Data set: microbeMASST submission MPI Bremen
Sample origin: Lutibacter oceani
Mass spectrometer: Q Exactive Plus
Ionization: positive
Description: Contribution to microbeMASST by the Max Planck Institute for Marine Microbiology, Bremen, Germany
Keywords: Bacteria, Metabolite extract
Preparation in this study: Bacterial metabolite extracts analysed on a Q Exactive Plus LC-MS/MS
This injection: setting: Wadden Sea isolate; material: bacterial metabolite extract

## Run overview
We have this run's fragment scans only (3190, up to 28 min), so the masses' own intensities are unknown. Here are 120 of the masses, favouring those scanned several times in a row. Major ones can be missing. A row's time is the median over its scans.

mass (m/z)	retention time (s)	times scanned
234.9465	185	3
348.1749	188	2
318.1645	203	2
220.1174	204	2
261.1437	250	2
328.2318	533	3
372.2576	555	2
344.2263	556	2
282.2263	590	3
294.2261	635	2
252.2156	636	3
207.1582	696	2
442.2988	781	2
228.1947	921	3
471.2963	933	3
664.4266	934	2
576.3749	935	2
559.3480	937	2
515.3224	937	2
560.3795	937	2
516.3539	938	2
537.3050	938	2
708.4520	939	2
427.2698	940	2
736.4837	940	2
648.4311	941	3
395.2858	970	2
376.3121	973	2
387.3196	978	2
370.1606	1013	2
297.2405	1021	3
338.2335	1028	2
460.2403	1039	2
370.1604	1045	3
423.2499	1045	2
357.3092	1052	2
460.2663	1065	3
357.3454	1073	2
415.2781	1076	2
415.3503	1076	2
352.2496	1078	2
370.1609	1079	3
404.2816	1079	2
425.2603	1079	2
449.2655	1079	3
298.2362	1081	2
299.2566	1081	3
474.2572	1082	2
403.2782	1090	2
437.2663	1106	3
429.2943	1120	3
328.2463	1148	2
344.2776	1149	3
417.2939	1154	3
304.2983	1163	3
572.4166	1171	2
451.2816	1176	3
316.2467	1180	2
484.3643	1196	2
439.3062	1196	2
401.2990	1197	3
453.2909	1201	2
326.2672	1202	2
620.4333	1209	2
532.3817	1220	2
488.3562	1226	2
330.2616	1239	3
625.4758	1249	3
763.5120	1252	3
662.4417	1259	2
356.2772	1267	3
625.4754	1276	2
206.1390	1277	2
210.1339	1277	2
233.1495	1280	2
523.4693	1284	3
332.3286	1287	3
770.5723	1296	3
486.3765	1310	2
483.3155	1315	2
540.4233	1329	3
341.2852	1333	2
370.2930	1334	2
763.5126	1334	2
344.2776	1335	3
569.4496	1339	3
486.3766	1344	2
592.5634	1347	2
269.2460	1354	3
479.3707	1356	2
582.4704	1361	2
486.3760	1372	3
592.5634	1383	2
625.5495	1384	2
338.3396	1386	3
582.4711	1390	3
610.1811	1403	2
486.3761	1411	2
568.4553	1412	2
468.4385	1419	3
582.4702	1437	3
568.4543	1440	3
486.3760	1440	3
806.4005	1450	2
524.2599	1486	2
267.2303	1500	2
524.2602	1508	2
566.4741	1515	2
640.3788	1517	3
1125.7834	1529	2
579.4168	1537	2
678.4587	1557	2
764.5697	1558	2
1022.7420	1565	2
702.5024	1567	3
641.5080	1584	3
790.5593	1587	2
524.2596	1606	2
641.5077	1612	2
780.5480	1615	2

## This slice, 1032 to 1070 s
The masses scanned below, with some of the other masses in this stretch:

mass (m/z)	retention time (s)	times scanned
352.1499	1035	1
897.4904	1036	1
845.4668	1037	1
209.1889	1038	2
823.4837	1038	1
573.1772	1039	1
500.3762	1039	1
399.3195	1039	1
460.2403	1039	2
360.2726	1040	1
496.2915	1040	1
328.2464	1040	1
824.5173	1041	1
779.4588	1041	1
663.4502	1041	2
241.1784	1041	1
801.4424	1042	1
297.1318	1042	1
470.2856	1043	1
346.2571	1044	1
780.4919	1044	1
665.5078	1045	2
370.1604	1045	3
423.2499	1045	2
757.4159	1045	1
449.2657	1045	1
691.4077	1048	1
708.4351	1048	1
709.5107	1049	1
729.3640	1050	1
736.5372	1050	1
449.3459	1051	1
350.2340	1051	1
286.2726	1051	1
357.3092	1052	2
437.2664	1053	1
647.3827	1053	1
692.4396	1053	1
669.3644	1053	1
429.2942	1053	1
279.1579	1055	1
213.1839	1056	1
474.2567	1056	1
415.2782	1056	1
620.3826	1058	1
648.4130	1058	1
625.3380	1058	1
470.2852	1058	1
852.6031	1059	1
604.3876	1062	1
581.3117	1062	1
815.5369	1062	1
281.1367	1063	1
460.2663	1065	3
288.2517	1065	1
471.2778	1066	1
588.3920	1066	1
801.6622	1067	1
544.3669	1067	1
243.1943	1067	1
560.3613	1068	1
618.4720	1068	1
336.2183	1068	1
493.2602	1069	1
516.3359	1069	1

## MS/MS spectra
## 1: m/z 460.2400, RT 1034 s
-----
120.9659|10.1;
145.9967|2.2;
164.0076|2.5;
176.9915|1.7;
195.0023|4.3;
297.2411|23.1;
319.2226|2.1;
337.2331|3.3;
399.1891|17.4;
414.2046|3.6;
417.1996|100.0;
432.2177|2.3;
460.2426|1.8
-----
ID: Composition C20H40NNaO7P+; not identified further.
Annotated peaks:
460.2426 = C20H40NNaO7P+ (precursor)
417.1996 = C18H35NaO7P+ (loss of C2H5N)
399.1891 = C18H33NaO6P+ (loss of C2H7NO)
297.2411 = C18H33O3+
195.0023 = C3H9NaO6P+

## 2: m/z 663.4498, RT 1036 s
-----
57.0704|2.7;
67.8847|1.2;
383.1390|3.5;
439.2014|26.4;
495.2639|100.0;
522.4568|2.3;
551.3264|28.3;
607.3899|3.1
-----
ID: Level 2: Tris(2,4-di-tert-butylphenyl)phosphate | C42H63O4P | [M+H]+ | CC(C)(C)c1ccc(OP(=O)(Oc2ccc(C(C)(C)C)cc2C(C)(C)C)Oc2ccc(C(C)(C)C)cc2C(C)(C)C)c(C(C)(C)C)c1.
Annotated peaks:
607.3899 = C38H56O4P+ (loss of C4H8)
551.3264 = C34H48O4P+
495.2639 = C30H40O4P+
439.2014 = C26H32O4P+
383.1390 = C22H24O4P+

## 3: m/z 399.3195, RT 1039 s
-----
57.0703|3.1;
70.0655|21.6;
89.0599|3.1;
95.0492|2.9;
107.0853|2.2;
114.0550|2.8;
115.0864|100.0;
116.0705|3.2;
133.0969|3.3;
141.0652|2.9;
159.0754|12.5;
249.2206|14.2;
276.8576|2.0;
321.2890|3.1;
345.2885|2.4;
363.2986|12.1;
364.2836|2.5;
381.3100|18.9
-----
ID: C22H43N2O4+; most likely C22H42N2O4 as [M+H]+. No structure assigned.
Annotated peaks:
381.3100 = C22H41N2O3+ (loss of H2O)
363.2986 = C22H39N2O2+ (loss of 2 H2O)
249.2206 = C17H29O+
159.0754 = C6H11N2O3+
115.0864 = C5H11N2O+
70.0655 = C4H8N+

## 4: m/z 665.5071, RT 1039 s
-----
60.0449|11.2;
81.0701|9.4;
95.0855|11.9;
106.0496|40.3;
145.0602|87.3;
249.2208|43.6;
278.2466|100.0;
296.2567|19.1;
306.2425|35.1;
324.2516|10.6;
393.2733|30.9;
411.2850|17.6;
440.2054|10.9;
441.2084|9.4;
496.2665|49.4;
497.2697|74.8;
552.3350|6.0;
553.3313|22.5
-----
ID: C38H69N2O7+; most likely C38H68N2O7 as [M+H]+. No structure assigned.
Annotated peaks:
411.2850 = C22H39N2O5+
393.2733 = C22H37N2O4+
324.2516 = C19H34NO3+
306.2425 = C19H32NO2+
296.2567 = C18H34NO2+
278.2466 = C18H32NO+
249.2208 = C17H29O+
145.0602 = C5H9N2O3+
106.0496 = C3H8NO3+
95.0855 = C7H11+
81.0701 = C6H9+
60.0449 = C2H6NO+
Candidates for C38H68N2O7 [M+H]+, with the chance of each:
CCCCCCC=CCCCCCCCC(=O)OC(C=CCCCCCCC)CCCCCCC(=O)NCC(=O)NC(CO)C(=O)O, p=0.43
something else, p=0.57

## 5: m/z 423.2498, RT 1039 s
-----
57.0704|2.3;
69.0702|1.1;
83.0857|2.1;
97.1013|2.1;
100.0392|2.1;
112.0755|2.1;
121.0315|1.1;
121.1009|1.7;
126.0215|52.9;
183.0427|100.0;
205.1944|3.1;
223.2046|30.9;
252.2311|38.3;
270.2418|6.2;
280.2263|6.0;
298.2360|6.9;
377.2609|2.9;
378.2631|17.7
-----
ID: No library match. Candidate ion formulas, none certain: C19H39N2O6S+ 0.10.

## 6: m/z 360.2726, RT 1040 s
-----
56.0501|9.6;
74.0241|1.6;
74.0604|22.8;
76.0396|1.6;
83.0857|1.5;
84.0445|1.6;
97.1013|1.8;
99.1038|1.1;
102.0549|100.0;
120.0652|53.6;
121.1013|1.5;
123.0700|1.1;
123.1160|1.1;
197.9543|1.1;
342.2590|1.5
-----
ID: C19H38NO5+; most likely C19H37NO5 as [M+H]+. No structure assigned.
Annotated peaks:
120.0652 = C4H10NO3+
102.0549 = C4H8NO2+
74.0604 = C3H8NO+
56.0501 = C3H6N+
Candidates for C19H37NO5 [M+H]+, with the chance of each:
CC(O)C(NC(=O)CCCCCCCCCCCCCCO)C(=O)O (in silico), p=0.14
CCCCCCC(O)CCCCCCCC(=O)NC(C(=O)O)C(C)O (in silico), p=0.05
something else, p=0.81

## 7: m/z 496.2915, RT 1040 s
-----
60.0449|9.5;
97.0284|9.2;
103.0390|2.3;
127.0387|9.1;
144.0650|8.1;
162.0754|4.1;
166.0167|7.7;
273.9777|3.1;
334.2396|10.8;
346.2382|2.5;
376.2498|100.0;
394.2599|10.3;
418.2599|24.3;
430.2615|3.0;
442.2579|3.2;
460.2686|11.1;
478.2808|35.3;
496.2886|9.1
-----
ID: Ion C23H46NO8S+; neutral C23H45NO8S, RDBE 2; structure open.
Annotated peaks:
496.2886 = C23H46NO8S+ (precursor)
478.2808 = C23H44NO7S+ (loss of H2O)
418.2599 = C21H40NO5S+ (loss of C2H6O3)
376.2498 = C19H38NO4S+
334.2396 = C17H36NO3S+
166.0167 = C4H8NO4S+
162.0754 = C6H12NO4+
144.0650 = C6H10NO3+
127.0387 = C6H7O3+
97.0284 = C5H5O2+
60.0449 = C2H6NO+

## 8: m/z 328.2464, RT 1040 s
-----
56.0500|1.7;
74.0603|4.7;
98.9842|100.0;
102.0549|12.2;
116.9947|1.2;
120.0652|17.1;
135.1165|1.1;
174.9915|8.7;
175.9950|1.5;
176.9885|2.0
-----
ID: Composition C18H34NO4+; not identified further. Another ion of the same compound would help confirm this. Much of the strong signal is not assigned to this ion.

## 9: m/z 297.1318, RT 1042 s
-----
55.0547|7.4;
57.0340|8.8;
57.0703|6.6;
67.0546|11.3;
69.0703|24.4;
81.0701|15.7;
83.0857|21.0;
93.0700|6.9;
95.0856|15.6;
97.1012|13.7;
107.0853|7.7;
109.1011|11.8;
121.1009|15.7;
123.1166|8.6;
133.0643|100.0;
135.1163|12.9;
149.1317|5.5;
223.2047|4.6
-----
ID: C15H21O6+; most likely C15H20O6 as [M+H]+. No structure assigned.
Annotated peaks:
149.1317 = C11H17+
135.1163 = C10H15+
133.0643 = C9H9O+
123.1166 = C9H15+
121.1009 = C9H13+
109.1011 = C8H13+
107.0853 = C8H11+
97.1012 = C7H13+
95.0856 = C7H11+
93.0700 = C7H9+
83.0857 = C6H11+
81.0701 = C6H9+
69.0703 = C5H9+
67.0546 = C5H7+
57.0703 = C4H9+
57.0340 = C3H5O+
55.0547 = C4H7+

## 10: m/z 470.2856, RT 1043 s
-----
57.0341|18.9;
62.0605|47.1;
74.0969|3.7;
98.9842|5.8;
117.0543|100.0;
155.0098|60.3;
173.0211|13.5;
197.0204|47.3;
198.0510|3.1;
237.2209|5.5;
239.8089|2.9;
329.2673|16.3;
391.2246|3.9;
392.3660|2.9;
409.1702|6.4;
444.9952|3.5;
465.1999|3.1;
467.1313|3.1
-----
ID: A weak lead: LPE 16:0;O, C21H44NO8P, [M+H]+.
Annotated peaks:
329.2673 = C19H37O4+
237.2209 = C16H29O+
197.0204 = C5H10O6P+
173.0211 = C3H10O6P+
155.0098 = C3H8O5P+
117.0543 = C5H9O3+
98.9842 = H4O4P+
62.0605 = C2H8NO+
57.0341 = C3H5O+

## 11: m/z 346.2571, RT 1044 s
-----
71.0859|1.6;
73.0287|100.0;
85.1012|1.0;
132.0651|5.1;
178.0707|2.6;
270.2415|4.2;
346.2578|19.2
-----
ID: Composition C18H36NO5+; not identified further.
Annotated peaks:
346.2578 = C18H36NO5+ (precursor)
270.2415 = C16H32NO2+ (loss of C2H4O3)
132.0651 = C5H10NO3+
73.0287 = C3H5O2+

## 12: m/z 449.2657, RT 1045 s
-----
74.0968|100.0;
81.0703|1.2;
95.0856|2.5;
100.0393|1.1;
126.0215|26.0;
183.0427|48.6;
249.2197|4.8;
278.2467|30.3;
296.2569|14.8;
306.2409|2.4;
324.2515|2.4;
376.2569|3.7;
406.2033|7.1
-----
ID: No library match. Candidate ion formulas, none certain: C21H41N2O6S+ 0.09. Small ions: 74.0968 C4H12N+.

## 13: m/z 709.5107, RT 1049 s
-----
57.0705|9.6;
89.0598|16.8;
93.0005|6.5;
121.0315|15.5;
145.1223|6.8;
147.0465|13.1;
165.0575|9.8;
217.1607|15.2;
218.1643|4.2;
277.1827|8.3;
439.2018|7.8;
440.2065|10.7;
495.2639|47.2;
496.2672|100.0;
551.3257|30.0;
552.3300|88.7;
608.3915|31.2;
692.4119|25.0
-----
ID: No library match. No formula scored well. Small ions: 145.1223 C8H17O2+, 89.0598 C4H9O2+, 57.0705 C4H9+. Commonly read as 89.0598 (polyethylene glycol unit), though other structures fit.

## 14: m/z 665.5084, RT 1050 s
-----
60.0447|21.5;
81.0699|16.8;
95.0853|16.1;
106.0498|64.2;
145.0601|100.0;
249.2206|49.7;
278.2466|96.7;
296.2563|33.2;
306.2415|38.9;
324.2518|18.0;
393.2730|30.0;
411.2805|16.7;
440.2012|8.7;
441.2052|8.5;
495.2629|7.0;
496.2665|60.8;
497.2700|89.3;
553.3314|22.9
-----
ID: C38H69N2O7+; most likely C38H68N2O7 as [M+H]+. No structure assigned. Class: Carboxylic acids and derivatives.
Annotated peaks:
393.2730 = C22H37N2O4+
324.2518 = C19H34NO3+
306.2415 = C19H32NO2+
278.2466 = C18H32NO+
249.2206 = C17H29O+
145.0601 = C5H9N2O3+
106.0498 = C3H8NO3+
95.0853 = C7H11+
81.0699 = C6H9+
60.0447 = C2H6NO+
Candidates for C38H68N2O7 [M+H]+, with the chance of each:
CCCCCCC=CCCCCCCCC(=O)OC(C=CCCCCCCC)CCCCCCC(=O)NCC(=O)NC(CO)C(=O)O, p=0.43
something else, p=0.57

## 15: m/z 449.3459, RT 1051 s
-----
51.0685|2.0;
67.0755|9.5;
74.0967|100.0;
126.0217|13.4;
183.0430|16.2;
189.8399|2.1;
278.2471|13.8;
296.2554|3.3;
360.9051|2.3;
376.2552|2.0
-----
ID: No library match. Candidate ion formulas, none certain: C25H45N4O3+ 0.51. If right, neutral C25H44N4O3, [M+H]+. If C25H45N4O3+: fragment formulas: 278.2471 C18H32NO+, 183.0430 C12H7O2+, 74.0967 C4H12N+.

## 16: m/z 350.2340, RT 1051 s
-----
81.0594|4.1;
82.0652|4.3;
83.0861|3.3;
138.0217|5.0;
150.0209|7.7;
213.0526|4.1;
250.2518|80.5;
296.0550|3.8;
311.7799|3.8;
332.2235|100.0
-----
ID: C17H36NO4S+; most likely C17H35NO4S as [M+H]+. No structure assigned.
Annotated peaks:
332.2235 = C17H34NO3S+ (loss of H2O)
250.2518 = C17H32N+
150.0209 = C4H8NO3S+
138.0217 = C3H8NO3S+
82.0652 = C5H8N+

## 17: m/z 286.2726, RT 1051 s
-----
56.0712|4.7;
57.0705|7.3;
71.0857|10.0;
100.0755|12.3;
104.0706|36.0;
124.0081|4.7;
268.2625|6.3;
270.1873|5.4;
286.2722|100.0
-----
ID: C17H36NO2+; most likely C17H35NO2 as [M+H]+. No structure assigned.
Annotated peaks:
286.2722 = C17H36NO2+ (precursor)
268.2625 = C17H34NO+ (loss of H2O)
104.0706 = C4H10NO2+
100.0755 = C5H10NO+
71.0857 = C5H11+
57.0705 = C4H9+
Candidates for C17H35NO2 [M+H]+, with the chance of each:
4-oxido-4-tridecylmorpholin-4-ium, CCCCCCCCCCCCC[N+]1([O-])CCOCC1, p=0.10
something else, p=0.90

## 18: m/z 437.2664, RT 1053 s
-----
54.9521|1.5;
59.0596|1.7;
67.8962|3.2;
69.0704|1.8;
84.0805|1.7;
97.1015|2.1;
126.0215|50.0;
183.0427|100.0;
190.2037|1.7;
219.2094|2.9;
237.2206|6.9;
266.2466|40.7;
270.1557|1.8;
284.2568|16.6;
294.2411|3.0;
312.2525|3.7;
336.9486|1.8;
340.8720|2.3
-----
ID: C20H41N2O6S+; most likely C20H40N2O6S as [M+H]+. No structure assigned. Class: Carboxylic acids and derivatives.
Annotated peaks:
284.2568 = C17H34NO2+
266.2466 = C17H32NO+
237.2206 = C16H29O+
183.0427 = C4H11N2O4S+
126.0215 = C2H8NO3S+
Candidates for C20H40N2O6S [M+H]+, with the chance of each:
CCCCCCCCCCCCCC(O)CC(=O)NCC(=O)NCCS(=O)(=O)O (in silico), p=0.22
something else, p=0.78

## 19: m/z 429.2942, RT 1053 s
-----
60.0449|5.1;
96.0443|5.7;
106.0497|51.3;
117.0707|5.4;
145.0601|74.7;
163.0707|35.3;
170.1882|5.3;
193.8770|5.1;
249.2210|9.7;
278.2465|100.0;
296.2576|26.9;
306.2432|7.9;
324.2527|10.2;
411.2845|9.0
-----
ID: C22H41N2O6+; most likely C22H40N2O6 as [M+H]+. No structure assigned. Class: Carboxylic acids and derivatives.
Annotated peaks:
411.2845 = C22H39N2O5+ (loss of H2O)
324.2527 = C19H34NO3+
306.2432 = C19H32NO2+
296.2576 = C18H34NO2+
278.2465 = C18H32NO+
249.2210 = C17H29O+
163.0707 = C5H11N2O4+
145.0601 = C5H9N2O3+
106.0497 = C3H8NO3+
96.0443 = C5H6NO+
60.0449 = C2H6NO+

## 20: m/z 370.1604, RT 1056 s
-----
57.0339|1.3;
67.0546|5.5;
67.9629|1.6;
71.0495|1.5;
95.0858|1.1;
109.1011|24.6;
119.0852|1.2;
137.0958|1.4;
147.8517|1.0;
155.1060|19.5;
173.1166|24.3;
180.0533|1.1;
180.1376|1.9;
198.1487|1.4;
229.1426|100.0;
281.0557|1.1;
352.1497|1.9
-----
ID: Composition C14H29NO8P+; not identified further. Class: Glycerophospholipids.
Annotated peaks:
229.1426 = C12H21O4+
173.1166 = C9H17O3+
155.1060 = C9H15O2+
109.1011 = C8H13+
67.0546 = C5H7+

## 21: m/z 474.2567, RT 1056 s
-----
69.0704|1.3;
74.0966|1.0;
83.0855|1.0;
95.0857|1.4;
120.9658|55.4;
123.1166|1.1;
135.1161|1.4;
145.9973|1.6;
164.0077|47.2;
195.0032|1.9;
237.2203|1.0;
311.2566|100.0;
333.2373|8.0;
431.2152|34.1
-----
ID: C21H42NNaO7P+; most likely C21H42NO7P as [M+Na]+. No structure assigned. Class: Glycerophospholipids.
Annotated peaks:
431.2152 = C19H37NaO7P+ (loss of C2H5N)
311.2566 = C19H35O3+
164.0077 = C2H8NNaO4P+

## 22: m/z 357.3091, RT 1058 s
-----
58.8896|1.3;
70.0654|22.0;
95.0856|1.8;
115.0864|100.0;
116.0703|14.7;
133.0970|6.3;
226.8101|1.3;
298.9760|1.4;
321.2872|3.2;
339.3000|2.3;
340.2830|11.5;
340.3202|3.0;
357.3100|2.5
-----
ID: Tentatively 2,5-diaminopentanoic acid pentadecanoic acid, CCCCCCCCCCCCCCC(=O)NC(CCCN)C(=O)O or a related isomer (C20H40N2O3, [M+H]+). Class: Carboxylic acids and derivatives.
Annotated peaks:
357.3100 = C20H41N2O3+ (precursor)
340.2830 = C20H38NO3+ (loss of NH3)
133.0970 = C5H13N2O2+
116.0703 = C5H10NO2+
115.0864 = C5H11N2O+
70.0654 = C4H8N+

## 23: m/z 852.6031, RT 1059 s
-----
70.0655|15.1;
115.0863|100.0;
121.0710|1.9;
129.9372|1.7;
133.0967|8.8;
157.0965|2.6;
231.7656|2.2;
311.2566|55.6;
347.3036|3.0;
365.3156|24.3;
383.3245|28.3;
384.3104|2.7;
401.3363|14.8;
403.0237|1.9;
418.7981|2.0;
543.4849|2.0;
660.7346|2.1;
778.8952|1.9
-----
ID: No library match. No formula scored well. Small ions: 133.0967 C5H13N2O2+, 115.0863 C5H11N2O+, 70.0655 C4H8N+. Commonly read as 70.0655 (proline immonium), though other structures fit.

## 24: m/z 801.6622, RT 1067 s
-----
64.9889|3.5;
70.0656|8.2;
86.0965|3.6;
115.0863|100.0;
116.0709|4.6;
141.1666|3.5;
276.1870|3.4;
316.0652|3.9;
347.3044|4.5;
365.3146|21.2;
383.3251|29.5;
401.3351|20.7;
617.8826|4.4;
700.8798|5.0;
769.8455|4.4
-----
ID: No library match. No formula scored well. Small ions: 115.0863 C5H11N2O+, 70.0656 C4H8N+.

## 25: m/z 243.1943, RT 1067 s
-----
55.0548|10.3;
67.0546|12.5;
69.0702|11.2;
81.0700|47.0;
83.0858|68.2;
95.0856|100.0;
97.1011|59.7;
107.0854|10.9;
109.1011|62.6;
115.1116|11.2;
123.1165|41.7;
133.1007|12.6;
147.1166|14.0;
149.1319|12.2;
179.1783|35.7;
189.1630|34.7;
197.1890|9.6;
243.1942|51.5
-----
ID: Level 3: related to the [M+H]+ ion of 12-Hydroxy lauric acid, O=C(O)CCCCCCCCCCCO, with +C2H2 (+26.0157 Da). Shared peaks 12, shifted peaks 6. Formula C14H26O3, [M+H]+. The scaffold is a hypothesis.
Annotated peaks:
243.1942 = C14H27O3+ (precursor)
189.1630 = C14H21+ (loss of 3 H2O)
149.1319 = C11H17+
147.1166 = C11H15+
133.1007 = C10H13+
123.1165 = C9H15+
109.1011 = C8H13+
107.0854 = C8H11+
97.1011 = C7H13+
95.0856 = C7H11+
83.0858 = C6H11+
81.0700 = C6H9+
69.0702 = C5H9+
67.0546 = C5H7+
55.0548 = C4H7+

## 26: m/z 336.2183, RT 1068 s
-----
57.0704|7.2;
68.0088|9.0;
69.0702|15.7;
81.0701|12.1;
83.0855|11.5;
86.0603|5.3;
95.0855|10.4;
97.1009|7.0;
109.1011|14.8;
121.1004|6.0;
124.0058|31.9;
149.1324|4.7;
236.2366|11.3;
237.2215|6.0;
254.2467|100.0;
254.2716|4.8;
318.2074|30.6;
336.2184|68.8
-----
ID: Composition C16H34NO4S+; not identified further.
Annotated peaks:
336.2184 = C16H34NO4S+ (precursor)
254.2467 = C16H32NO+ (loss of H2O3S)
237.2215 = C16H29O+
236.2366 = C16H30N+
149.1324 = C11H17+
124.0058 = C2H6NO3S+
121.1004 = C9H13+
109.1011 = C8H13+
97.1009 = C7H13+
95.0855 = C7H11+
86.0603 = C4H8NO+
83.0855 = C6H11+
81.0701 = C6H9+
69.0702 = C5H9+
57.0704 = C4H9+

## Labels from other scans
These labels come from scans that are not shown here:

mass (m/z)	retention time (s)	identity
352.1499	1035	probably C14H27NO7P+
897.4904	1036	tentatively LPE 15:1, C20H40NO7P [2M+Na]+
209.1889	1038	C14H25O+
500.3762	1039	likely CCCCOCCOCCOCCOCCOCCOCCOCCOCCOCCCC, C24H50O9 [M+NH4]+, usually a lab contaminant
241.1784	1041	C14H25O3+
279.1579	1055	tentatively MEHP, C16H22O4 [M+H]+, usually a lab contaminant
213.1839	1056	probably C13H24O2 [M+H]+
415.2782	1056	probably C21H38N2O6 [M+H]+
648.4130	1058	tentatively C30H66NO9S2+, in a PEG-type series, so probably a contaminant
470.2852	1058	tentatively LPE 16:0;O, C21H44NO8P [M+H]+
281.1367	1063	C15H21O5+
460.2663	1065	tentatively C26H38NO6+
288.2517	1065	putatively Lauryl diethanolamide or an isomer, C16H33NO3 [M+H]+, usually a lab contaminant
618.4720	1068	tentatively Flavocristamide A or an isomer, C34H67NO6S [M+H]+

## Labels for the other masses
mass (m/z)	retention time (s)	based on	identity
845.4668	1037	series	probably an ethoxylated polymer, in a series with steps of C2H4O
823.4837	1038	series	probably an ethoxylated polymer, in a series with steps of C2H4O
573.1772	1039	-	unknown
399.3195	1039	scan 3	probably C22H42N2O4 [M+H]+
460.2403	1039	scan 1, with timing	probably [M+Na]+ of the molecule that gives 897.4904 (tentatively LPE 15:1)
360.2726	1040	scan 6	probably C19H37NO5 [M+H]+
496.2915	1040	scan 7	C23H46NO8S+
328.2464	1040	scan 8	probably C18H34NO4+ (the spectrum may be mixed)
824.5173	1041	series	probably an ethoxylated polymer, in a series with steps of C2H4O
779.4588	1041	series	probably an ethoxylated polymer, in a series with steps of C2H4O
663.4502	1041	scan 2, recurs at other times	putatively Tris(2,4-di-tert-butylphenyl)phosphate, C42H63O4P [M+H]+, usually a lab contaminant (perhaps background, or a peak's tail)
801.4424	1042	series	probably an ethoxylated polymer, in a series with steps of C2H4O
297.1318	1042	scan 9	probably C15H20O6 [M+H]+
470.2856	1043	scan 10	tentatively LPE 16:0;O, C21H44NO8P [M+H]+
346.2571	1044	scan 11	C18H36NO5+
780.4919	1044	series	probably an ethoxylated polymer, in a series with steps of C2H4O
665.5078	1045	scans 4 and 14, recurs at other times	probably C38H68N2O7 [M+H]+ (perhaps background, or a peak's tail)
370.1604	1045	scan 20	C14H29NO8P+
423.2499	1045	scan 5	unknown
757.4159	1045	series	probably an ethoxylated polymer, in a series with steps of C2H4O
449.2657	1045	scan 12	unknown
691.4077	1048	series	probably an ethoxylated polymer, in a series with steps of C2H4O
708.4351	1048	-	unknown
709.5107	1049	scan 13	unknown
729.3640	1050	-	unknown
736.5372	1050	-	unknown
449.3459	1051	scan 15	unknown
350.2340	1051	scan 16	probably C17H35NO4S [M+H]+
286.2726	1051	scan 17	probably C17H35NO2 [M+H]+
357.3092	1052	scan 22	tentatively 2,5-diaminopentanoic acid pentadecanoic acid or an isomer, C20H40N2O3 [M+H]+
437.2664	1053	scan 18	probably C20H40N2O6S [M+H]+
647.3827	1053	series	probably an ethoxylated polymer, in a series with steps of C2H4O
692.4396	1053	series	probably an ethoxylated polymer, in a series with steps of C2H4O
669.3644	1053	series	probably an ethoxylated polymer, in a series with steps of C2H4O
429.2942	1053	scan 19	probably C22H40N2O6 [M+H]+
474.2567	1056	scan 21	probably C21H42NO7P [M+Na]+
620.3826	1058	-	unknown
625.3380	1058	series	probably an ethoxylated polymer, in a series with steps of C2H4O
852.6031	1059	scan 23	unknown
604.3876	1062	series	probably an ethoxylated polymer, in a series with steps of C2H4O
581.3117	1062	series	probably an ethoxylated polymer, in a series with steps of C2H4O
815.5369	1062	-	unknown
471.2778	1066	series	probably an ethoxylated polymer, in a series with steps of C2H4O
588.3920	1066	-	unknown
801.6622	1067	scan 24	unknown
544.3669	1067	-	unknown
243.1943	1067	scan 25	probably C14H26O3 [M+H]+
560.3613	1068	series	probably an ethoxylated polymer, in a series with steps of C2H4O
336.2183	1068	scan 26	C16H34NO4S+
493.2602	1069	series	probably an ethoxylated polymer, in a series with steps of C2H4O
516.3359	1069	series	probably an ethoxylated polymer, in a series with steps of C2H4O

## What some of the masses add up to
- At 1036 s, 2 masses probably come from one molecule, tentatively LPE 15:1 (C20H40NO7P): 897.4904 [2M+Na]+ and 460.2403 [M+Na]+.